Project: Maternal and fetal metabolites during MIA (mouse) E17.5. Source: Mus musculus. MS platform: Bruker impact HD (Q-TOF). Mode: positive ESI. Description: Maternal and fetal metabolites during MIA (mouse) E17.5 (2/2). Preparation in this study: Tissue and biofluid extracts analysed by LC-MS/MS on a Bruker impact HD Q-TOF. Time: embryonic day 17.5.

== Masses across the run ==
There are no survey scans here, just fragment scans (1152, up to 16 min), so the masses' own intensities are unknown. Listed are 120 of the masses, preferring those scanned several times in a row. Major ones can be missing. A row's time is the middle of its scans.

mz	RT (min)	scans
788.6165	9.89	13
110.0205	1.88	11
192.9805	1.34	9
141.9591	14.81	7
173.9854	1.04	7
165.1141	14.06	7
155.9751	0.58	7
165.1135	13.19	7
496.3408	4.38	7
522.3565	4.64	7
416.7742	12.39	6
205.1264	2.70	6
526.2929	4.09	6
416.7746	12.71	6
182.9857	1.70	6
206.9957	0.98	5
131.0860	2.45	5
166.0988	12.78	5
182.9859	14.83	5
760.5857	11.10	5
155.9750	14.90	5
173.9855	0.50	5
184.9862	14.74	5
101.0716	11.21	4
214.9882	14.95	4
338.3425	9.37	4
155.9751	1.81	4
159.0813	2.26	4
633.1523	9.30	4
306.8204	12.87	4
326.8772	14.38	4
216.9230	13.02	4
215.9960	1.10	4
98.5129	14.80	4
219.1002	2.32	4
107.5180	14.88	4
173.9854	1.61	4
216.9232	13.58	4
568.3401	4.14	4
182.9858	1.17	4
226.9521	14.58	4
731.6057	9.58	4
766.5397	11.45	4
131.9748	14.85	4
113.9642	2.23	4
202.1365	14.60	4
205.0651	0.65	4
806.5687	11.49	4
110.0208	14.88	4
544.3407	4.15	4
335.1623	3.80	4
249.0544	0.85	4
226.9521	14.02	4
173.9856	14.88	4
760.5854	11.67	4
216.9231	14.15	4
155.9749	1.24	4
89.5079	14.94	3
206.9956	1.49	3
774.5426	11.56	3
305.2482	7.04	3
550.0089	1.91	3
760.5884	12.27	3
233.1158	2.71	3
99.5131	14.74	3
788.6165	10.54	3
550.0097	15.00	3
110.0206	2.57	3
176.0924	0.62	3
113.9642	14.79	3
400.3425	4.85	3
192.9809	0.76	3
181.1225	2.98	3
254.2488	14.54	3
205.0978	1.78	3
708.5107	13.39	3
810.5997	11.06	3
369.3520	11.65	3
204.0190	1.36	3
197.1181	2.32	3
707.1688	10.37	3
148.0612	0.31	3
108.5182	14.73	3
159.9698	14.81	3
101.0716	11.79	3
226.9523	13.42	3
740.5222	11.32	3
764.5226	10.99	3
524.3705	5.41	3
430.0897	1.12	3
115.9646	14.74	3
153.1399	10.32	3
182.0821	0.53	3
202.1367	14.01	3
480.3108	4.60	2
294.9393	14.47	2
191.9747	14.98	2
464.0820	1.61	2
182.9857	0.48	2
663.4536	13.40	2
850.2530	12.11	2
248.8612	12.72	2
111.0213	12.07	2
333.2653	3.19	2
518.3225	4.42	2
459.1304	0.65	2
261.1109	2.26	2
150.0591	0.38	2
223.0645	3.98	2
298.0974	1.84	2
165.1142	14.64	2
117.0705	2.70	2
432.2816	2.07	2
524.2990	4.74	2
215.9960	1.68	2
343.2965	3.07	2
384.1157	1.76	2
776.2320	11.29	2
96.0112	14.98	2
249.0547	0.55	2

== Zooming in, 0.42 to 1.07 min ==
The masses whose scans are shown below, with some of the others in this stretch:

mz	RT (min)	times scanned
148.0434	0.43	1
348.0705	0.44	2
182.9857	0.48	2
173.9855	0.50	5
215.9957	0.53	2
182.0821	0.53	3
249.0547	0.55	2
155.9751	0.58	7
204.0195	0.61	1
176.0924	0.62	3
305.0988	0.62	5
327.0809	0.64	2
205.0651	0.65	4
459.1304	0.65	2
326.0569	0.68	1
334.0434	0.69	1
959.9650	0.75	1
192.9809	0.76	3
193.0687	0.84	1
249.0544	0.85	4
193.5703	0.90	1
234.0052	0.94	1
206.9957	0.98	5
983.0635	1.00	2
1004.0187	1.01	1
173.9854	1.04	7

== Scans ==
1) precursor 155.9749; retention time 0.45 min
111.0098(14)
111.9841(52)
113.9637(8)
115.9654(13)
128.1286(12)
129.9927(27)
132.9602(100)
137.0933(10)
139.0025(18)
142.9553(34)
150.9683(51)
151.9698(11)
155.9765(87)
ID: Reads as inorganic or metal-containing ion.

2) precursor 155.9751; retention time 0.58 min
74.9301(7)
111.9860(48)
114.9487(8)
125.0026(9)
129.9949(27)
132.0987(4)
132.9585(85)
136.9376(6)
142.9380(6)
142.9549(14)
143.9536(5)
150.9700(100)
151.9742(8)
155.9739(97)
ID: Reads as inorganic or metal-containing ion.

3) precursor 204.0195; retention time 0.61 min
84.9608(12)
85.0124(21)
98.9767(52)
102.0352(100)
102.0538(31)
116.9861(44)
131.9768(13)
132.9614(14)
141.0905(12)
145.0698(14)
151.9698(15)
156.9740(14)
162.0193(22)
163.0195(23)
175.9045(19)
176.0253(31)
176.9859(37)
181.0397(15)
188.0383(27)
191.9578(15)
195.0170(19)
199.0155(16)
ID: Mass differences fit CO to 176.0253.

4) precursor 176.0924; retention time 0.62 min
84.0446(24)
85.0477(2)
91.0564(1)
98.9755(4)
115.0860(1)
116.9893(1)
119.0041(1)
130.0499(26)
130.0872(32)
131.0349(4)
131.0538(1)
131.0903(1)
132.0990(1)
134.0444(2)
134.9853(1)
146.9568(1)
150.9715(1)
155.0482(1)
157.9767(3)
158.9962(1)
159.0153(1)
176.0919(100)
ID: [M+H]+ of C7H13NO4, probably Poly(gamma-ethyl L-glutamate), CCOC(=O)CCC(N)C(=O)O. Likely class: Carboxylic acids and derivatives.
Fragment ions:
- 176.0919 C7H14NO4+ (precursor)
- 134.0444 C4H8NO4+ loss of C3H6
- 131.0349 C5H7O4+ loss of C2H7N
- 130.0872 C6H12NO2+ loss of CH2O2
- 130.0499 C5H8NO3+ loss of C2H6O
- 84.0446 C4H6NO+ loss of C3H8O3
Chance of each structure for C7H13NO4 [M+H]+:
- Poly(gamma-ethyl L-glutamate), CCOC(=O)CCC(N)C(=O)O (0.74)
- not listed (0.26)

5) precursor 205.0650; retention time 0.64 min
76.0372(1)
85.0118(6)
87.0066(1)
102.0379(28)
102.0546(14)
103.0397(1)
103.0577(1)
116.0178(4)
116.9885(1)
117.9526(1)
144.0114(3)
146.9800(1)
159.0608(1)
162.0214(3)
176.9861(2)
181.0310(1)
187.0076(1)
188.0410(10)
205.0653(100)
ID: Ion C7H13N2O3S+, likely [M+H]+ of C7H12N2O3S; structure open. Likely class: Carboxylic acids and derivatives.
Fragment ions:
- 205.0653 C7H13N2O3S+ (precursor)
- 162.0214 C5H8NO3S+ loss of C2H5N
- 144.0114 C5H6NO2S+ loss of C2H7NO
- 102.0546 C4H8NO2+ loss of C3H5NOS
- 102.0379 C4H8NS+ loss of C3H5NO3
- 85.0118 C4H5S+ loss of C3H8N2O3
Chance of each structure for C7H12N2O3S [M+H]+:
- 2-[(2-methyl-1,3-thiazolidine-4-carbonyl)amino]acetic acid, CC1NC(C(=O)NCC(=O)O)CS1 (0.30)
- not listed (0.70)

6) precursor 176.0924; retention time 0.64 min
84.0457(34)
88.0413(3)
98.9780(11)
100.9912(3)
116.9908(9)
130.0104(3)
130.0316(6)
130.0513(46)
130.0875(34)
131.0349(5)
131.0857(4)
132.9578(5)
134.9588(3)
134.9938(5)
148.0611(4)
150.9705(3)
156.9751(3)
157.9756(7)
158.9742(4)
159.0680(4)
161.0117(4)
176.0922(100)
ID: The ion is C7H14NO4+. A better scan would help confirm this.

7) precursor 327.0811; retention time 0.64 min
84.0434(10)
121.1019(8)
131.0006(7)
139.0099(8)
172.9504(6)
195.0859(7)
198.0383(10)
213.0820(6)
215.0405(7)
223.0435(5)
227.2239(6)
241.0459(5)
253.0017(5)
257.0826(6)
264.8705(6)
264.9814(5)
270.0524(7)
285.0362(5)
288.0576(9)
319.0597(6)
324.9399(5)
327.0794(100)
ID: The ion is C11H16N2NaO8+. This ion alone may not settle the call.

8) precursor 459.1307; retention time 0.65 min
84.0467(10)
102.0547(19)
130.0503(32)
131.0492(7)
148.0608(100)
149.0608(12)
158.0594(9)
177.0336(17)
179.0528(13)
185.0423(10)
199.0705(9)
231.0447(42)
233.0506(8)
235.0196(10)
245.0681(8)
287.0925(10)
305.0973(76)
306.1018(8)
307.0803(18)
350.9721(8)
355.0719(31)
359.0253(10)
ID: Reads as metal adduct ion.

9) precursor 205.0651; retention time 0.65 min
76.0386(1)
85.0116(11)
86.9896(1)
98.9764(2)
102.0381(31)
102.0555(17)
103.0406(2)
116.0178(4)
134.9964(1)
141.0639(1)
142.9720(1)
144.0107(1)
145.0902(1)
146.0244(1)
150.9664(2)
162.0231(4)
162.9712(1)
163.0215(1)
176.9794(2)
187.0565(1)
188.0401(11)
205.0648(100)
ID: Ion C7H13N2O3S+, likely [M+H]+ of C7H12N2O3S; structure open. Likely class: Carboxylic acids and derivatives.
Fragment ions:
- 205.0648 C7H13N2O3S+ (precursor)
- 162.0231 C5H8NO3S+ loss of C2H5N
- 116.0178 C4H6NOS+ loss of C3H7NO2
- 102.0555 C4H8NO2+ loss of C3H5NOS
- 102.0381 C4H8NS+ loss of C3H5NO3
- 85.0116 C4H5S+ loss of C3H8N2O3
Chance of each structure for C7H12N2O3S [M+H]+:
- 2-[(2-methyl-1,3-thiazolidine-4-carbonyl)amino]acetic acid, CC1NC(C(=O)NCC(=O)O)CS1 (0.23)
- C=CSCC(N)C(=O)NCC(=O)O (in silico) (0.04)
- not listed (0.73)

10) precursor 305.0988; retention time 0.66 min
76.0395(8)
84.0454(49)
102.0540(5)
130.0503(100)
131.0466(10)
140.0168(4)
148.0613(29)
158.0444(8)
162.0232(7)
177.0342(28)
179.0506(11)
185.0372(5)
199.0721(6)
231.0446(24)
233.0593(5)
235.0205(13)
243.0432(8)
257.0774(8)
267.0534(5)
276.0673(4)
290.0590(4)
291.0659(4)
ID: Ion C11H17N2O8+, likely [M+H]+ of C11H16N2O8; structure open.
Fragment ions:
- 257.0774 C10H13N2O6+ loss of CH4O2
- 235.0205 C6H7N2O8+ loss of C5H10
- 199.0721 C8H11N2O4+ loss of C3H6O4
- 158.0444 C6H8NO4+ loss of C5H9NO4
- 148.0613 C5H10NO4+ loss of C6H7NO4
- 130.0503 C5H8NO3+ loss of C6H9NO5
- 102.0540 C4H8NO2+
- 84.0454 C4H6NO+
- 76.0395 C2H6NO2+
Chance of each structure for C11H16N2O8 [M+H]+:
- spaglumic acid, CC(=O)NC(CC(=O)O)C(=O)NC(CCC(=O)O)C(=O)O (0.13)
- CC(=O)NC(CC(=O)NC(CCC(=O)O)C(=O)O)C(=O)O (0.08)
- not listed (0.79)

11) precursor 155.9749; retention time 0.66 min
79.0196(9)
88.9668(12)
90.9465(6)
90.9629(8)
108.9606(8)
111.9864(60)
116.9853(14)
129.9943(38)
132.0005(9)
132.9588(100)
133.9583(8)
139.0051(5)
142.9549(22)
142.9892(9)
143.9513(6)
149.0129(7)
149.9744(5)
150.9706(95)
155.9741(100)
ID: Reads as inorganic or metal-containing ion.

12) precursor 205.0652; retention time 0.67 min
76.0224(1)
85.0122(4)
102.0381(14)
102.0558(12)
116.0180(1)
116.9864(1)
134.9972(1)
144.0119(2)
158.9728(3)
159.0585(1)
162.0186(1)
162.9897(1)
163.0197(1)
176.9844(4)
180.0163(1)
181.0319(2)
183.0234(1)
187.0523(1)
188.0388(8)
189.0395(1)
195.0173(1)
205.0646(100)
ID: Ion C7H13N2O3S+, likely [M+H]+ of C7H12N2O3S; structure open. Likely class: Carboxylic acids and derivatives. A better scan would help confirm this.
Fragment ions:
- 205.0646 C7H13N2O3S+ (precursor)
- 188.0388 C7H10NO3S+ loss of NH3
- 187.0523 C7H11N2O2S+ loss of H2O
- 159.0585 C6H11N2OS+ loss of CH2O2
- 144.0119 C5H6NO2S+ loss of C2H7NO
- 102.0558 C4H8NO2+ loss of C3H5NOS
- 102.0381 C4H8NS+ loss of C3H5NO3
- 76.0224 C2H6NS+ loss of C5H7NO3
Chance of each structure for C7H12N2O3S [M+H]+:
- 2-[(2-methyl-1,3-thiazolidine-4-carbonyl)amino]acetic acid, CC1NC(C(=O)NCC(=O)O)CS1 (0.29)
- not listed (0.71)

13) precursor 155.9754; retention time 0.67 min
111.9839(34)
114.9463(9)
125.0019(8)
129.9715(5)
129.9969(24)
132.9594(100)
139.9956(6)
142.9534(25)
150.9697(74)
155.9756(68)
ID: Reads as inorganic or metal-containing ion.

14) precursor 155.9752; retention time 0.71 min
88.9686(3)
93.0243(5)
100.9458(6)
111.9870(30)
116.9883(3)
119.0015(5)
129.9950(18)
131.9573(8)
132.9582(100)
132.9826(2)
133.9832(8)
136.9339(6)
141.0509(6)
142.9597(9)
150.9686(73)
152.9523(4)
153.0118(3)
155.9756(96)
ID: Reads as inorganic or metal-containing ion.

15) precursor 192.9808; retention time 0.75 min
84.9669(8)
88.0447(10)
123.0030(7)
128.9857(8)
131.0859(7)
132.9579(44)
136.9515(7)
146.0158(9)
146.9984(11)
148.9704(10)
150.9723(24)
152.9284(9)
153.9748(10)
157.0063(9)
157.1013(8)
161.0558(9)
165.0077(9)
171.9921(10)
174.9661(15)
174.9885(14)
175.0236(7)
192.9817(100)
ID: Not annotated.

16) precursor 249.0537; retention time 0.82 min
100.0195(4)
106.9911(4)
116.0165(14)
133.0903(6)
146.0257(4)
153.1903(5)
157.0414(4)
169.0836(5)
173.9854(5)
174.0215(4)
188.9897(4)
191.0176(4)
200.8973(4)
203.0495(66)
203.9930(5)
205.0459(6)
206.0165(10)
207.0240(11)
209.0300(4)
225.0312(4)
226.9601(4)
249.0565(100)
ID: Ranked ion formulas (unconfirmed): C8H13N2O5S+ 0.31. Mass differences fit CH2O2 to 203.0495.

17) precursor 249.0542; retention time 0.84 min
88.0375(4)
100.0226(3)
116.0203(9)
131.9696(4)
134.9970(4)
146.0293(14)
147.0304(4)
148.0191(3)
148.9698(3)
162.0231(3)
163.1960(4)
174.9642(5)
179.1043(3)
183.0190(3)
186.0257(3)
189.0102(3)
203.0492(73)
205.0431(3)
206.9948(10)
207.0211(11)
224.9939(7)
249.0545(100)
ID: Ion C8H13N2O5S+, likely [M+H]+ of C8H12N2O5S; structure open. Likely class: Carboxylic acids and derivatives. A better scan would help confirm this.
Fragment ions:
- 249.0545 C8H13N2O5S+ (precursor)
- 203.0492 C7H11N2O3S+ loss of CH2O2
- 162.0231 C5H8NO3S+ loss of C3H5NO2
Chance of each structure for C8H12N2O5S [M+H]+:
- O=C(O)CNC(=O)C1CSCC(C(=O)O)N1 (in silico) (0.10)
- not listed (0.90)

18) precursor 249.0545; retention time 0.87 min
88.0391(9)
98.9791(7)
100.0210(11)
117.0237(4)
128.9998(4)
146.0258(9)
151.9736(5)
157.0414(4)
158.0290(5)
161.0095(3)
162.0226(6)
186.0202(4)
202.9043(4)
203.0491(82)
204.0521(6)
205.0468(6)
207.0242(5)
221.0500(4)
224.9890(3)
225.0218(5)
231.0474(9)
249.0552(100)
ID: Ion formula probably C8H13N2O5S+.
Fragment ions:
- 249.0552 C8H13N2O5S+ (precursor)
- 203.0491 C7H11N2O3S+ loss of CH2O2
- 162.0226 C5H8NO3S+ loss of C3H5NO2
- 146.0258 C5H8NO2S+ loss of C3H5NO3
- 128.9998 C5H5O2S+ loss of C3H8N2O3
- 100.0210 C4H6NS+ loss of C4H7NO5
- 88.0391 C3H6NO2+ loss of C5H7NO3S

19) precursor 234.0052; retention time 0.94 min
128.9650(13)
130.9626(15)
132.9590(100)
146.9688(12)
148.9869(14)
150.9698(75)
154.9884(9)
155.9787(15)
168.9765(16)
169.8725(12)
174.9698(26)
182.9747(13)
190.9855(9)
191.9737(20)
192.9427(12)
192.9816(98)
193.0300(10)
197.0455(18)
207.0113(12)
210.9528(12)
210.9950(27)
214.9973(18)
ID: Ranked ion formulas (unconfirmed): C7H8NO6S+ 0.27.

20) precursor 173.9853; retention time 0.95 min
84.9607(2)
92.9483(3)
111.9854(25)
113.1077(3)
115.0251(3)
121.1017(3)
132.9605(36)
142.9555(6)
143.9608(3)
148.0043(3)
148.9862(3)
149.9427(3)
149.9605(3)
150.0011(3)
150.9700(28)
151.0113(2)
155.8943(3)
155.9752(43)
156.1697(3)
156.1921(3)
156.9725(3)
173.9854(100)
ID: Reads as inorganic or metal-containing ion.

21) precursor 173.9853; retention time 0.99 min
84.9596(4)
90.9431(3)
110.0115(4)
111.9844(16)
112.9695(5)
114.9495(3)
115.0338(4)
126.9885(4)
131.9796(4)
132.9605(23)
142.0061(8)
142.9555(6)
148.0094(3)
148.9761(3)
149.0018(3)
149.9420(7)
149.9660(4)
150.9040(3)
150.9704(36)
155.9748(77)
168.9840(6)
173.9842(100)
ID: Reads as inorganic or metal-containing ion.

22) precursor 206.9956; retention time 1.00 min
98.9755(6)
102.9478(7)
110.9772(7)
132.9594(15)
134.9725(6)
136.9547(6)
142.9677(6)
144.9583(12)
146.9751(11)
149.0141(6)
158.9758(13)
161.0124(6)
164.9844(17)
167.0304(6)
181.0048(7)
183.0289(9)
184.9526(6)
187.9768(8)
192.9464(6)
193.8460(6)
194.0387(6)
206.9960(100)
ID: Ranked ion formulas (unconfirmed): C6H7O6S+ 0.53. If right, neutral C6H6O6S, [M+H]+. Assuming C6H7O6S+: peaks explained: 164.9844 C4H5O5S+, 158.9758 C5H3O4S+, 146.9751 C4H3O4S+, 144.9583 C4HO4S+, 136.9547 C2HO5S+, 132.9594 C3HO4S+, 98.9755 H3O4S+. Mass differences fit C2H2O to 164.9844, C2H4O2 to 146.9751.

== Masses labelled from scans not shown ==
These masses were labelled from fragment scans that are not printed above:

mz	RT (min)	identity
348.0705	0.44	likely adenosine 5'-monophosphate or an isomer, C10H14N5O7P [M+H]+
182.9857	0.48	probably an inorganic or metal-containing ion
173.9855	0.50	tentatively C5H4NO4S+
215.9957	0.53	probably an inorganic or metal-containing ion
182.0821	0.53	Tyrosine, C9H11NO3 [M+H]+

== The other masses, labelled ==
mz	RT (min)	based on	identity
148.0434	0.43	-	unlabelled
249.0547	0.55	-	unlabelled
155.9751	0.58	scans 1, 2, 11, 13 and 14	probably an inorganic or metal-containing ion
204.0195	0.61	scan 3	unlabelled
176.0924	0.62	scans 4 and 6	likely Poly(gamma-ethyl L-glutamate), C7H13NO4 [M+H]+
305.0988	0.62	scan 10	probably C11H16N2O8 [M+H]+
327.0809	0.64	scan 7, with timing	probably [M+Na]+ of the molecule that gives 305.0988 (C11H16N2O8)
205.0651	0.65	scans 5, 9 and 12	probably C7H12N2O3S [M+H]+
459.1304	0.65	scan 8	probably a metal adduct ion
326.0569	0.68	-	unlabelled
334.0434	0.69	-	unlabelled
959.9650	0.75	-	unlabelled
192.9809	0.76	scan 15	unlabelled
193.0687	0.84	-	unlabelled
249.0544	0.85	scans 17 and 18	probably C8H12N2O5S [M+H]+
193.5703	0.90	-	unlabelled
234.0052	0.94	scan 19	unlabelled
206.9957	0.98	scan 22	unlabelled
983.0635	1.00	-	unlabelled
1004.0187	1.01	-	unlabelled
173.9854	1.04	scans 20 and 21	probably an inorganic or metal-containing ion

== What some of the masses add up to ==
- At 0.62 min, 2 masses probably come from one molecule, C11H16N2O8: 305.0988 [M+H]+ and 327.0809 [M+Na]+.